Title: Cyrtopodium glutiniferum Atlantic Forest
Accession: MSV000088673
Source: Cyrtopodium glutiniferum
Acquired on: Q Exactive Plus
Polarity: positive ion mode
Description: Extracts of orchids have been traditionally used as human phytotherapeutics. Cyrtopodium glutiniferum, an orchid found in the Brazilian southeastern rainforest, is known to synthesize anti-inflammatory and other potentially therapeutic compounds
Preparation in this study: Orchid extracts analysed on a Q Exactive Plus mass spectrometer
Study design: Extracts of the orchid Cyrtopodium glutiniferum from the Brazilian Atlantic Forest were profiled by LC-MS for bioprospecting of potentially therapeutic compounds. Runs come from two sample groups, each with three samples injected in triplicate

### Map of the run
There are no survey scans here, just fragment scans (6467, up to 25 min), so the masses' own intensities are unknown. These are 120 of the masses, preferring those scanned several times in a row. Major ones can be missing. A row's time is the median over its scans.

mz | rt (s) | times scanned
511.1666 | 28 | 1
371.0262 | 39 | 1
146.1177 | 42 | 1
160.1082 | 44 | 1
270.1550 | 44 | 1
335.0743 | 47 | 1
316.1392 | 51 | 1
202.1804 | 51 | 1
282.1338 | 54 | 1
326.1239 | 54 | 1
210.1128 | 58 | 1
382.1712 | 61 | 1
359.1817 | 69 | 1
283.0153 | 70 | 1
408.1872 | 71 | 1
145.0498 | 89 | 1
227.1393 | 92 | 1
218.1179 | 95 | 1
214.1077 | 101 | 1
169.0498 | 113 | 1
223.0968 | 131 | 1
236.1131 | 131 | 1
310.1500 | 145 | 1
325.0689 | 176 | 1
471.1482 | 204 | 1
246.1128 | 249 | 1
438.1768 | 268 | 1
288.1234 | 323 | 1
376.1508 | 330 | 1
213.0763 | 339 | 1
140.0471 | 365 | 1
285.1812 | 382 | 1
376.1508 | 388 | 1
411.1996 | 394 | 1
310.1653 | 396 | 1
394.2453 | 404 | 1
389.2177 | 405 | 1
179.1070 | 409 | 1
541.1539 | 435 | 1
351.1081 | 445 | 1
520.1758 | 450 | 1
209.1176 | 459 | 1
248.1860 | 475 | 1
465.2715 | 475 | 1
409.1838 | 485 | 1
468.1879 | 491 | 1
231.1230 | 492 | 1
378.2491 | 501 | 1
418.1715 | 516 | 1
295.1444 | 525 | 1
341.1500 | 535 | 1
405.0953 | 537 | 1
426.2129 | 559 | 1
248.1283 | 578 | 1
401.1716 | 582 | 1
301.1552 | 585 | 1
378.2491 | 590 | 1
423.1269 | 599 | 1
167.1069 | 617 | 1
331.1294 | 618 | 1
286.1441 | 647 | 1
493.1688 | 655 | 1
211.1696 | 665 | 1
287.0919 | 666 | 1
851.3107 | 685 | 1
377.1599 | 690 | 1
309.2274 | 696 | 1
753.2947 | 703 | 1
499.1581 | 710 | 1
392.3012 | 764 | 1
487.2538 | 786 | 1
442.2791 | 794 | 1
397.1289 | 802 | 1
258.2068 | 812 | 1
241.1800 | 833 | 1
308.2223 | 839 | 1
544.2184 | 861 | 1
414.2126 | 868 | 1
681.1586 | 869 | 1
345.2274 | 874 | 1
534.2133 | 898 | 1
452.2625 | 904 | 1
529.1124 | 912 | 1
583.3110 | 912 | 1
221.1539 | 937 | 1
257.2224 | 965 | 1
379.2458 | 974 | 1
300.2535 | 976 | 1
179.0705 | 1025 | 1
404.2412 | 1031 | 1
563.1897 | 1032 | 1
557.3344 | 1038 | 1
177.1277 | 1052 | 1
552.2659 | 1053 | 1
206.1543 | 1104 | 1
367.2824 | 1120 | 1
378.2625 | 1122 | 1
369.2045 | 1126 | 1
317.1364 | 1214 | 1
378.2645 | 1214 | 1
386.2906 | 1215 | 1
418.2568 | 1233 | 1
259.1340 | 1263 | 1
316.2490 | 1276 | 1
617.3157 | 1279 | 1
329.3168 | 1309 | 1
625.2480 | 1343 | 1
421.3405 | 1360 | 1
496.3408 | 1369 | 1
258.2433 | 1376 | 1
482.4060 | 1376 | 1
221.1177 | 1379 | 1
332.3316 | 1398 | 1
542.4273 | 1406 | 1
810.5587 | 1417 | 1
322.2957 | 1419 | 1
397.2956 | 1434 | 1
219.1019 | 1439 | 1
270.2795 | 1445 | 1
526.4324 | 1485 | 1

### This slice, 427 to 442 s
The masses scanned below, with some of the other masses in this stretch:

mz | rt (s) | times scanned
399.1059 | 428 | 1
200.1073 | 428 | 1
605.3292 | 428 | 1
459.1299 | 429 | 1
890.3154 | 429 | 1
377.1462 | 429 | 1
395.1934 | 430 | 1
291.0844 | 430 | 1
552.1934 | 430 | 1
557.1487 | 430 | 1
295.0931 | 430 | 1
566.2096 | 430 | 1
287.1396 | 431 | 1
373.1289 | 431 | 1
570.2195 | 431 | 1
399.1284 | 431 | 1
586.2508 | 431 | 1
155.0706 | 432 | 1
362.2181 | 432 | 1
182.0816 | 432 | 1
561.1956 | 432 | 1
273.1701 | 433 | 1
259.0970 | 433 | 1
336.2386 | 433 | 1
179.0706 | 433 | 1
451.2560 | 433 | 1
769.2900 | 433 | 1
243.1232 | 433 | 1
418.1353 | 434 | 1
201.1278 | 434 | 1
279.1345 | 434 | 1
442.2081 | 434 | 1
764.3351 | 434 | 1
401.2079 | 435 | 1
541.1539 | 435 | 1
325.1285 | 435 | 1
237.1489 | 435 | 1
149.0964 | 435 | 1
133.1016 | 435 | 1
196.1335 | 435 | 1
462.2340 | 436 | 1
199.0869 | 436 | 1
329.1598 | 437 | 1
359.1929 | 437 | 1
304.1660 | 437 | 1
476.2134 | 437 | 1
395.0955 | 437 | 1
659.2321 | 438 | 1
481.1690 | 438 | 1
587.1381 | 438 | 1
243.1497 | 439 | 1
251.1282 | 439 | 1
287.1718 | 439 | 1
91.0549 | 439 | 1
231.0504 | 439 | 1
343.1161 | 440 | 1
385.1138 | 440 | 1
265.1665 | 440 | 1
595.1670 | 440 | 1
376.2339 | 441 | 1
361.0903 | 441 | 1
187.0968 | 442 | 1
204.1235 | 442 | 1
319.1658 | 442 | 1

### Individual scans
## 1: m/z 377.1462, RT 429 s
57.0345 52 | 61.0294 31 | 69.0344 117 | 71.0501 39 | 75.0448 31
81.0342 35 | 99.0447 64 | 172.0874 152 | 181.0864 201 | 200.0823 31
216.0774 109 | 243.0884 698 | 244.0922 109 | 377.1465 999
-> [M+H]+, C17H20N4O6, Cc1cc2nc3c(=O)[nH]c(=O)nc-3n(CC(O)C(O)C(O)CO)c2cc1C, Riboflavin [level 2]. Belongs to Organoheterocyclic compounds > Pteridines and derivatives.
Peaks: 57.0345 C3H5O+ | 61.0294 C2H5O2+ | 69.0344 C4H5O+ | 71.0501 C4H7O+ | 75.0448 C3H7O2+ | 81.0342 C5H5O+ | 99.0447 C5H7O2+ | 172.0874 C10H10N3+ | 200.0823 C11H10N3O+ | 216.0774 C11H10N3O2+ | 377.1465 precursor

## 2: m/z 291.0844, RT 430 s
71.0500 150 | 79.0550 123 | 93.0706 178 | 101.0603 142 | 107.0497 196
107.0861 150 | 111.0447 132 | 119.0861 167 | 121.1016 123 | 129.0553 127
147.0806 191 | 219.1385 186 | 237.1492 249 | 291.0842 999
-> Fragments with one fitting formula: 129.0553 C6H9O3+, 121.1016 C9H13+, 119.0861 C9H11+, 111.0447 C6H7O2+, 107.0861 C8H11+, 107.0497 C7H7O+, 101.0603 C5H9O2+, 93.0706 C7H9+, 79.0550 C6H7+.

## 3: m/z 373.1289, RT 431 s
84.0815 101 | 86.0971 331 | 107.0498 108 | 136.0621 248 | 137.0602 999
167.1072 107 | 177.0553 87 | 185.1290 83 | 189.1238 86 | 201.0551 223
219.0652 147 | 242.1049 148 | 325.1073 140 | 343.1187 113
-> Mass differences fit CH2O to 343.1187. Fragments with one fitting formula: 136.0621 C5H6N5+, 107.0498 C7H7O+, 86.0971 C5H12N+, 84.0815 C5H10N+.

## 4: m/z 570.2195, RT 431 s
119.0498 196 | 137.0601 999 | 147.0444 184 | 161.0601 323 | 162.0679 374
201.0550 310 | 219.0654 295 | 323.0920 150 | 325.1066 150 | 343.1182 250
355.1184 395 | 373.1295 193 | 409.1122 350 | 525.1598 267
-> C26H36NO13+; most likely C26H32O13 as [M+NH4]+. No structure assigned.
Peaks: 119.0498 C8H7O+ | 137.0601 C8H9O2+ | 147.0444 C9H7O2+ | 161.0601 C10H9O2+ | 162.0679 C10H10O2+• | 201.0550 C12H9O3+ | 219.0654 C12H11O4+ | 373.1295 C20H21O7+
Chance of each structure for C26H32O13 [M+NH4]+: COc1cc(C=CC(=O)O)ccc1OC(CO)C(O)c1ccc(OC2OC(CO)C(O)C(O)C2O)c(OC)c1 0.08 | COc1cc(C(OC2OC(CO)C(O)C(O)C2O)C(CO)Oc2ccc(C=CC(=O)O)cc2OC)ccc1O (in silico) 0.05 | other 0.87

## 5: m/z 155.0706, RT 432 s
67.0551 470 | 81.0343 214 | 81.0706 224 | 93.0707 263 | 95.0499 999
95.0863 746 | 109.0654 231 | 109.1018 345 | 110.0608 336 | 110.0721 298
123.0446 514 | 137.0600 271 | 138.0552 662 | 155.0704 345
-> C8H11O3+; most likely C8H10O3 as [M+H]+. No structure assigned.
Peaks: 67.0551 C5H7+ (C3H4O3 lost) | 81.0343 C5H5O+ (C3H6O2 lost) | 81.0706 C6H9+ (C2H2O3 lost) | 93.0707 C7H9+ (CH2O3 lost) | 95.0499 C6H7O+ (C2H4O2 lost) | 109.0654 C7H9O+ (CH2O2 lost) | 123.0446 C7H7O2+ (CH4O lost) | 137.0600 C8H9O2+ (H2O lost) | 155.0704 precursor

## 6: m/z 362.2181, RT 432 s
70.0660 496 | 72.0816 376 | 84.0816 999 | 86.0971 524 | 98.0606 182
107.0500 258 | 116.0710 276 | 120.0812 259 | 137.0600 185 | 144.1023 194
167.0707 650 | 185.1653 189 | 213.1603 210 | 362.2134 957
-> Ranked ion formulas (unconfirmed): C17H32NO7+, score 0.72. If C17H32NO7+: assigned ions: 167.0707 C9H11O3+, 137.0600 C8H9O2+, 107.0500 C7H7O+.

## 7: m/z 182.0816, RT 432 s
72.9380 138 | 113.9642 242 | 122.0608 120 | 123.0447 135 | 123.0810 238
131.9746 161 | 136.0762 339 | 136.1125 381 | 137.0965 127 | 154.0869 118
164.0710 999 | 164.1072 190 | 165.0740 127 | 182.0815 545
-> C9H12NO3+; most likely C9H11NO3 as [M+H]+. No structure assigned.
Peaks: 122.0608 C7H8NO+ (C2H4O2 lost) | 123.0447 C7H7O2+ (C2H5NO lost) | 123.0810 C8H11O+ (CHNO2 lost) | 136.0762 C8H10NO+ (CH2O2 lost) | 154.0869 C8H12NO2+ (CO lost) | 164.0710 C9H10NO2+ (H2O lost) | 182.0815 precursor

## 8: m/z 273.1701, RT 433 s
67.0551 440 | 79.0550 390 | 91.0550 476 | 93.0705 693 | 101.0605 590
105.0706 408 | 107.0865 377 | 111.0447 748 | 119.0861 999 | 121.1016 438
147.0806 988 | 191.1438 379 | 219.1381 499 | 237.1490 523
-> Ion formula C14H25O5+; adduct and structure open.
Peaks: 67.0551 C5H7+ | 79.0550 C6H7+ | 91.0550 C7H7+ | 93.0705 C7H9+ | 101.0605 C5H9O2+ | 105.0706 C8H9+ | 107.0865 C8H11+ | 111.0447 C6H7O2+ | 119.0861 C9H11+ | 121.1016 C9H13+ | 147.0806 C10H11O+ | 191.1438 C13H19O+ | 219.1381 C14H19O2+ (3 H2O lost) | 237.1490 C14H21O3+ (2 H2O lost)

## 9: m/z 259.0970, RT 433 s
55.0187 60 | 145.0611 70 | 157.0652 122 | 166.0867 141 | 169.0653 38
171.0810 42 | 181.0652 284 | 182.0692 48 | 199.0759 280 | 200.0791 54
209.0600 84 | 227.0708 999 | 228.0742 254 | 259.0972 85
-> C15H15O4+; most likely C15H14O4 as [M+H]+. No structure assigned.
Peaks: 55.0187 C3H3O+ | 157.0652 C11H9O+ | 171.0810 C12H11O+ (C3H4O3 lost) | 181.0652 C13H9O+ (C2H6O3 lost) | 199.0759 C13H11O2+ (C2H4O2 lost) | 209.0600 C14H9O2+ | 227.0708 C14H11O3+ (CH4O lost) | 259.0972 precursor

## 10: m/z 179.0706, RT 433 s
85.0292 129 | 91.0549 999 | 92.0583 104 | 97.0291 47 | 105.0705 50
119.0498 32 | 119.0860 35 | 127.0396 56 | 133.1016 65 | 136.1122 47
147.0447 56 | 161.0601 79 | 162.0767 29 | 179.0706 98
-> Ion formula C10H11O3+; adduct and structure open.
Peaks: 85.0292 C4H5O2+ (C6H6O lost) | 91.0549 C7H7+ (C3H4O3 lost) | 97.0291 C5H5O2+ (C5H6O lost) | 105.0705 C8H9+ (C2H2O3 lost) | 127.0396 C6H7O3+ (C4H4 lost) | 147.0447 C9H7O2+ (CH4O lost) | 161.0601 C10H9O2+ (H2O lost) | 179.0706 precursor

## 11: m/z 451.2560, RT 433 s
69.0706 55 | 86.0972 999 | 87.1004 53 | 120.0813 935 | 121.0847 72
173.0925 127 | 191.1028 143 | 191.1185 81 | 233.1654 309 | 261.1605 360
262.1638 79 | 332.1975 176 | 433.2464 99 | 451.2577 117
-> C22H35N4O6+; most likely C22H34N4O6 as [M+H]+. No structure assigned.
Peaks: 69.0706 C5H9+ | 86.0972 C5H12N+ | 120.0813 C8H10N+ | 173.0925 C7H13N2O3+ | 191.1028 C7H15N2O4+ | 191.1185 C11H15N2O+ | 233.1654 C14H21N2O+ | 261.1605 C15H21N2O2+ | 332.1975 C18H26N3O3+ | 433.2464 C22H33N4O5+ (H2O lost) | 451.2577 precursor
Chance of each structure for C22H34N4O6 [M+H]+: CCC(C)C(N)C(=O)NC(Cc1ccccc1)C(=O)NC(C)C(=O)NC(C(=O)O)C(C)O (in silico) 0.14 | other 0.86

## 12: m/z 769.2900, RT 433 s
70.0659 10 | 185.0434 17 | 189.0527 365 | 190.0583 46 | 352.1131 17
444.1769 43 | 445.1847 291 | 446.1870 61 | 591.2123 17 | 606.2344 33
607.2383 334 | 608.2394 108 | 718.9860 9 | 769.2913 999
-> C34H50NaO18+; most likely C34H50O18 as [M+Na]+. No structure assigned. Class: Lignan glycosides.
Peaks: 185.0434 C6H10NaO5+ | 189.0527 C9H10NaO3+ | 444.1769 C22H29NaO8+• | 445.1847 C22H30NaO8+ | 591.2123 C20H40NaO18+ | 607.2383 C28H40NaO13+ | 769.2913 precursor
Chance of each structure for C34H50O18 [M+Na]+: COc1cc(CC(CO)C(CO)Cc2cc(OC)c(OC3OC(CO)C(O)C(O)C3O)c(OC)c2)cc(OC)c1OC1OC(CO)C(O)C(O)C1O (in silico) 0.22 | other 0.78

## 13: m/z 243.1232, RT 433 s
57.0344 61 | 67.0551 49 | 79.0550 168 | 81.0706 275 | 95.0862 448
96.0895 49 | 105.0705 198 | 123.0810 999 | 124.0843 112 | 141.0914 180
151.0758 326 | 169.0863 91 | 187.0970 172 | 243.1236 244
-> Ion formula C12H19O5+; adduct and structure open.
Peaks: 57.0344 C3H5O+ | 67.0551 C5H7+ | 79.0550 C6H7+ | 81.0706 C6H9+ | 95.0862 C7H11+ | 105.0705 C8H9+ | 123.0810 C8H11O+ | 141.0914 C8H13O2+ | 151.0758 C9H11O2+ (C3H8O3 lost) | 169.0863 C9H13O3+ (C3H6O2 lost) | 187.0970 C9H15O4+ (C3H4O lost) | 243.1236 precursor

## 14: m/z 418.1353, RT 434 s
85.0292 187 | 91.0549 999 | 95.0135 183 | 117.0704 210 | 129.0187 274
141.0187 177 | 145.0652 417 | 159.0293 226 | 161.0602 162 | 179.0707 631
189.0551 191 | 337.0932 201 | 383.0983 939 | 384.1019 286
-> Ion formula C17H24NO11+; adduct and structure open. Class: Organooxygen compounds.
Peaks: 85.0292 C4H5O2+ | 91.0549 C7H7+ | 95.0135 C5H3O2+ | 117.0704 C9H9+ | 129.0187 C5H5O4+ | 141.0187 C6H5O4+ | 145.0652 C10H9O+ | 159.0293 C6H7O5+ | 161.0602 C10H9O2+ | 179.0707 C10H11O3+ | 189.0551 C11H9O3+ | 337.0932 C16H17O8+ | 383.0983 C17H19O10+ (H2O + NH3 lost)

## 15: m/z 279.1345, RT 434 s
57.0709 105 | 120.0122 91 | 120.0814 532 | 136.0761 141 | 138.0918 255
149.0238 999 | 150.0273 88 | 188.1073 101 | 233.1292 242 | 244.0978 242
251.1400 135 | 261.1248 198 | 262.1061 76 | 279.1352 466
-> C14H19N2O4+; most likely C14H18N2O4 as [M+H]+. No structure assigned.
Peaks: 57.0709 C4H9+ | 120.0814 C8H10N+ | 136.0761 C8H10NO+ | 138.0918 C8H12NO+ | 149.0238 C8H5O3+ | 188.1073 C12H14NO+ (C2H5NO3 lost) | 233.1292 C13H17N2O2+ (CH2O2 lost) | 244.0978 C14H14NO3+ (H2O + NH3 lost) | 251.1400 C13H19N2O3+ (CO lost) | 261.1248 C14H17N2O3+ (H2O lost) | 279.1352 precursor

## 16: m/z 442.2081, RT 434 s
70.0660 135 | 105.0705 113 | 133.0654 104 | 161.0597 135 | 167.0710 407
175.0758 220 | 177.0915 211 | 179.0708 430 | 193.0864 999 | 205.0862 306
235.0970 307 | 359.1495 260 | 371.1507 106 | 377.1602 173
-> C21H32NO9+; most likely C21H28O9 as [M+NH4]+. No structure assigned.
Peaks: 105.0705 C8H9+ | 133.0654 C9H9O+ | 161.0597 C10H9O2+ | 167.0710 C9H11O3+ | 175.0758 C11H11O2+ | 177.0915 C11H13O2+ | 179.0708 C10H11O3+ | 193.0864 C11H13O3+ | 205.0862 C12H13O3+ | 235.0970 C13H15O4+ | 371.1507 C21H23O6+ | 377.1602 C20H25O7+

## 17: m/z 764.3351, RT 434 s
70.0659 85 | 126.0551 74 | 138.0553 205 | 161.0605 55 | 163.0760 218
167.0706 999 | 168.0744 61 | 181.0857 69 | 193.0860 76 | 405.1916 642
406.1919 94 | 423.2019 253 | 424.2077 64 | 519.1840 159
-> Appears at about the same time as scan 12, and together they fit one molecule, C34H50O18, as [M+Na]+ there and [M+NH4]+ here. That would make the ion C34H54NO18+.
Peaks: 161.0605 C10H9O2+ | 163.0760 C10H11O2+ | 167.0706 C9H11O3+ | 193.0860 C11H13O3+ | 405.1916 C22H29O7+

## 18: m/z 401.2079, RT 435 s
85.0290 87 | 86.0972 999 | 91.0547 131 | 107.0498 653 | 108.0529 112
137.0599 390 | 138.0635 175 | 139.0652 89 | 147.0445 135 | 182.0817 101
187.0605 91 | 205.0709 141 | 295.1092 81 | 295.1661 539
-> C22H29N2O5+; most likely C22H28N2O5 as [M+H]+. No structure assigned. Class: Carboxylic acids and derivatives.
Peaks: 85.0290 C4H5O2+ | 86.0972 C5H12N+ | 91.0547 C7H7+ | 107.0498 C7H7O+ | 137.0599 C8H9O2+ | 147.0445 C9H7O2+ | 182.0817 C9H12NO3+ | 187.0605 C8H11O5+ | 295.1661 C15H23N2O4+

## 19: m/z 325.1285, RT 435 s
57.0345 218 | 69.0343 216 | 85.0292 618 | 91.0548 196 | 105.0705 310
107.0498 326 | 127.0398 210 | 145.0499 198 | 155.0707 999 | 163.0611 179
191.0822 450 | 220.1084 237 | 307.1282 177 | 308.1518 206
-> Fragments with one fitting formula: 163.0611 C6H11O5+, 155.0707 C8H11O3+, 145.0499 C6H9O4+, 127.0398 C6H7O3+, 107.0498 C7H7O+, 105.0705 C8H9+, 91.0548 C7H7+, 85.0292 C4H5O2+.

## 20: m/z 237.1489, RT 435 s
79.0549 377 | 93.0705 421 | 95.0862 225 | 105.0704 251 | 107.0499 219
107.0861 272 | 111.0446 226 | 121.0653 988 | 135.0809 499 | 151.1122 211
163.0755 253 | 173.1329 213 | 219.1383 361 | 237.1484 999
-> Precursor ion composition C14H21O3+; no structure assigned.
Peaks: 79.0549 C6H7+ | 93.0705 C7H9+ | 95.0862 C7H11+ | 105.0704 C8H9+ | 107.0499 C7H7O+ | 107.0861 C8H11+ | 111.0446 C6H7O2+ | 121.0653 C8H9O+ | 135.0809 C9H11O+ | 151.1122 C10H15O+ (C4H6O2 lost) | 163.0755 C10H11O2+ (C4H10O lost) | 173.1329 C13H17+ (CH2O2 + H2O lost) | 219.1383 C14H19O2+ (H2O lost) | 237.1484 precursor

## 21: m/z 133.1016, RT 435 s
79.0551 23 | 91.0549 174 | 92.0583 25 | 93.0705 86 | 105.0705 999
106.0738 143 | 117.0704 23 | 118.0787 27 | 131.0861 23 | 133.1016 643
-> Ion formula C10H13+; adduct and structure open.
Peaks: 91.0549 C7H7+ (C3H6 lost) | 93.0705 C7H9+ (C3H4 lost) | 105.0705 C8H9+ (C2H4 lost) | 133.1016 precursor

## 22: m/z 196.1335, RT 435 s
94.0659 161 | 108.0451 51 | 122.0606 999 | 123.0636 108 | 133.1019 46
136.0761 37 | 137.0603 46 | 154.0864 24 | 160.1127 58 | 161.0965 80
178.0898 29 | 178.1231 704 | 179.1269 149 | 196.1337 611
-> Ion formula C11H18NO2+; adduct and structure open.
Peaks: 94.0659 C6H8N+ | 108.0451 C6H6NO+ (C5H12O lost) | 122.0606 C7H8NO+ (C4H10O lost) | 133.1019 C10H13+ (CH5NO2 lost) | 137.0603 C8H9O2+ (C3H9N lost) | 160.1127 C11H14N+ (2 H2O lost) | 161.0965 C11H13O+ (H2O + NH3 lost) | 178.1231 C11H16NO+ (H2O lost) | 196.1337 precursor

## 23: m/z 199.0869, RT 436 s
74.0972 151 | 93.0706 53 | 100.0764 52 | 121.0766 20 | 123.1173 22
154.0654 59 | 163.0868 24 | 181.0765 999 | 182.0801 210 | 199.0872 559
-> C12H11N2O+; most likely C12H10N2O as [M+H]+. No structure assigned.
Peaks: 154.0654 C11H8N+ (CH3NO lost) | 181.0765 C12H9N2+ (H2O lost) | 199.0872 precursor
Chance of each structure for C12H10N2O [M+H]+: OCc1nccc2c1[nH]c1ccccc12 0.18 | 9H-pyrido[3,4-b]indol-3-ylmethanol, OCc1cc2c(cn1)[nH]c1ccccc12 0.09 | other 0.73

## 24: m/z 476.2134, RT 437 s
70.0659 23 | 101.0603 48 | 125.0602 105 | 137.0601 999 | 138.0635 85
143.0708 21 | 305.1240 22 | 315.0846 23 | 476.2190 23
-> C21H34NO11+; most likely C21H30O11 as [M+NH4]+. No structure assigned.
Peaks: 101.0603 C5H9O2+ | 125.0602 C7H9O2+ | 137.0601 C8H9O2+ | 476.2190 precursor

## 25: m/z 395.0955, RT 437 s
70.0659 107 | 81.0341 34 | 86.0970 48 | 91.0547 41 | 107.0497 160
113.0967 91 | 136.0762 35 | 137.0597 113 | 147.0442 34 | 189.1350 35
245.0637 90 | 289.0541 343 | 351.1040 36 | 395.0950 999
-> Fragments with one fitting formula: 136.0762 C8H10NO+, 113.0967 C7H13O+, 107.0497 C7H7O+, 91.0547 C7H7+, 86.0970 C5H12N+, 81.0341 C5H5O+, 70.0659 C4H8N+.

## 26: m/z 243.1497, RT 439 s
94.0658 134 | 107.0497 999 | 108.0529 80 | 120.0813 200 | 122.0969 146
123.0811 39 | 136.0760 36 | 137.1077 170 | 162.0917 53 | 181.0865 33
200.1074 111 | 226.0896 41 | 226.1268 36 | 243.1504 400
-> C15H19N2O+; most likely C15H18N2O as [M+H]+. No structure assigned.
Peaks: 94.0658 C6H8N+ | 107.0497 C7H7O+ | 120.0813 C8H10N+ | 122.0969 C8H12N+ | 137.1077 C8H13N2+ | 162.0917 C10H12NO+ (C5H7N lost) | 200.1074 C13H14NO+ (C2H5N lost) | 243.1504 precursor

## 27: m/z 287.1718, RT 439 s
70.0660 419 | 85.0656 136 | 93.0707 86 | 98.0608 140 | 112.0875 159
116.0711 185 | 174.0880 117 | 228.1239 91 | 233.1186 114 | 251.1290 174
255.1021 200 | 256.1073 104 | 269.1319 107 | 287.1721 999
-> C12H23N4O4+; most likely C12H22N4O4 as [M+H]+. No structure assigned. Class: Carboxylic acids and derivatives.
Peaks: 70.0660 C4H8N+ | 85.0656 C5H9O+ | 93.0707 C7H9+ | 98.0608 C5H8NO+ | 112.0875 C5H10N3+ | 116.0711 C5H10NO2+ | 174.0880 C6H12N3O3+ | 228.1239 C11H18NO4+ (CH5N3 lost) | 287.1721 precursor

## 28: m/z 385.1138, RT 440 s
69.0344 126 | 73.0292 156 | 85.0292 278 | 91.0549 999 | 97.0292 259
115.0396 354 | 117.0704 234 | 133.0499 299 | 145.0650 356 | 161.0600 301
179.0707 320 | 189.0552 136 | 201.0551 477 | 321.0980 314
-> Tentative composition C17H21O10+.
Peaks: 69.0344 C4H5O+ | 73.0292 C3H5O2+ | 85.0292 C4H5O2+ | 91.0549 C7H7+ | 97.0292 C5H5O2+ | 115.0396 C5H7O3+ | 117.0704 C9H9+ | 133.0499 C5H9O4+ | 145.0650 C10H9O+ | 161.0600 C10H9O2+ | 179.0707 C10H11O3+ | 189.0552 C11H9O3+ | 201.0551 C12H9O3+ | 321.0980 C16H17O7+ (CH2O2 + H2O lost)

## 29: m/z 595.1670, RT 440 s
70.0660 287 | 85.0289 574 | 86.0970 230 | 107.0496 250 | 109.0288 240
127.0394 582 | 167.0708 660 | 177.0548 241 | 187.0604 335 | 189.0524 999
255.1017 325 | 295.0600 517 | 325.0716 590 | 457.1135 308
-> Fragments with one fitting formula: 127.0394 C6H7O3+, 109.0288 C6H5O2+, 107.0496 C7H7O+, 86.0970 C5H12N+, 85.0289 C4H5O2+.

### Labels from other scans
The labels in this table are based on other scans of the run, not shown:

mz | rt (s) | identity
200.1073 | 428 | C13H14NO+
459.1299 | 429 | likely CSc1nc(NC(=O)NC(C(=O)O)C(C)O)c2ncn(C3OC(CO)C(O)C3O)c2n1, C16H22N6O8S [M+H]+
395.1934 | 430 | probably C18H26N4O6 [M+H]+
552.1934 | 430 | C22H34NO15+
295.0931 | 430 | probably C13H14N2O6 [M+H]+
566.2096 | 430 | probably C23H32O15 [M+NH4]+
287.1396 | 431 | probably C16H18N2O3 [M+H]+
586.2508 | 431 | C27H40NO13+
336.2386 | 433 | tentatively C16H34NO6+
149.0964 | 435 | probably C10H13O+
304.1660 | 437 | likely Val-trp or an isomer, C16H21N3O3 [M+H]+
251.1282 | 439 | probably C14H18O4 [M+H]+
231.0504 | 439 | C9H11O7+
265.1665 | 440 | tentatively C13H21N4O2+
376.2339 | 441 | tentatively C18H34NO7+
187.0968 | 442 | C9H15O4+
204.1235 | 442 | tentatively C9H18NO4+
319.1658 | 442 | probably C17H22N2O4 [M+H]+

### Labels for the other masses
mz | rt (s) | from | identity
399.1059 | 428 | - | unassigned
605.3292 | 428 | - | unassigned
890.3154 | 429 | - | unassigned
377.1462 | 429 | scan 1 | putatively Riboflavin, C17H20N4O6 [M+H]+
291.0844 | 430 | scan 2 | unassigned
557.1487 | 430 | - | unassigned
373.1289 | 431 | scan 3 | unassigned
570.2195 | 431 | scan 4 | probably C26H32O13 [M+NH4]+
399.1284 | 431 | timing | probably [M+Na]+ of the molecule that gives 377.1462 (putatively Riboflavin)
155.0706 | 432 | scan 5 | probably C8H10O3 [M+H]+
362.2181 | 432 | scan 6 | unassigned
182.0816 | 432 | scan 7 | probably C9H11NO3 [M+H]+
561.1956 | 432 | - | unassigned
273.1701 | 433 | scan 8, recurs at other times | C14H25O5+ (perhaps background, or a peak's tail)
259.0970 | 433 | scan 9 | probably C15H14O4 [M+H]+
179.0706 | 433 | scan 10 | C10H11O3+
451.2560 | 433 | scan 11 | probably C22H34N4O6 [M+H]+
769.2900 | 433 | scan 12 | probably C34H50O18 [M+Na]+
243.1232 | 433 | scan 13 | C12H19O5+
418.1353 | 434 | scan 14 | C17H24NO11+
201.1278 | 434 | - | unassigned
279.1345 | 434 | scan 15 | probably C14H18N2O4 [M+H]+
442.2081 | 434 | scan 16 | probably C21H28O9 [M+NH4]+
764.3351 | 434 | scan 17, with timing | probably [M+NH4]+ of the molecule that gives 769.2900 (C34H50O18)
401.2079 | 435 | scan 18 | probably C22H28N2O5 [M+H]+
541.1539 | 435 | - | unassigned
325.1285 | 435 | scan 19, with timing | probably [M+K]+ of the molecule that gives 287.1718 (C12H22N4O4)
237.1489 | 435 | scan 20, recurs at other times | C14H21O3+ (perhaps background, or a peak's tail)
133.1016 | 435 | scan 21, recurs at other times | C10H13+ (perhaps background, or a peak's tail)
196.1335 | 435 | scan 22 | C11H18NO2+
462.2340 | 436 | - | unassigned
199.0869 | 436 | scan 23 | probably C12H10N2O [M+H]+
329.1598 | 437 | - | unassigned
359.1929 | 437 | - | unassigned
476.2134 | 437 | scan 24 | probably C21H30O11 [M+NH4]+
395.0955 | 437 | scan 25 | unassigned
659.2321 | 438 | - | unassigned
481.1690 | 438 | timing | probably [M+Na]+ of the molecule that gives 476.2134 (C21H30O11)
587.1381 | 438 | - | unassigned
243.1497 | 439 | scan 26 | probably C15H18N2O [M+H]+
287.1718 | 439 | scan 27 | probably C12H22N4O4 [M+H]+
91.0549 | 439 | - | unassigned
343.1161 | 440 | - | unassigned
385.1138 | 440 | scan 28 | tentatively C17H21O10+
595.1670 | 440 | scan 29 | unassigned
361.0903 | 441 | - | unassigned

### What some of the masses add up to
- At 429 s, 2 masses probably come from one molecule, putatively Riboflavin (C17H20N4O6): 377.1462 [M+H]+ and 399.1284 [M+Na]+.
- At 433 s, 2 masses probably come from one molecule, C34H50O18: 769.2900 [M+Na]+ and 764.3351 [M+NH4]+.
- At 437 s, 2 masses probably come from one molecule, C21H30O11: 476.2134 [M+NH4]+ and 481.1690 [M+Na]+.
- At 439 s, 2 masses probably come from one molecule, C12H22N4O4: 287.1718 [M+H]+ and 325.1285 [M+K]+.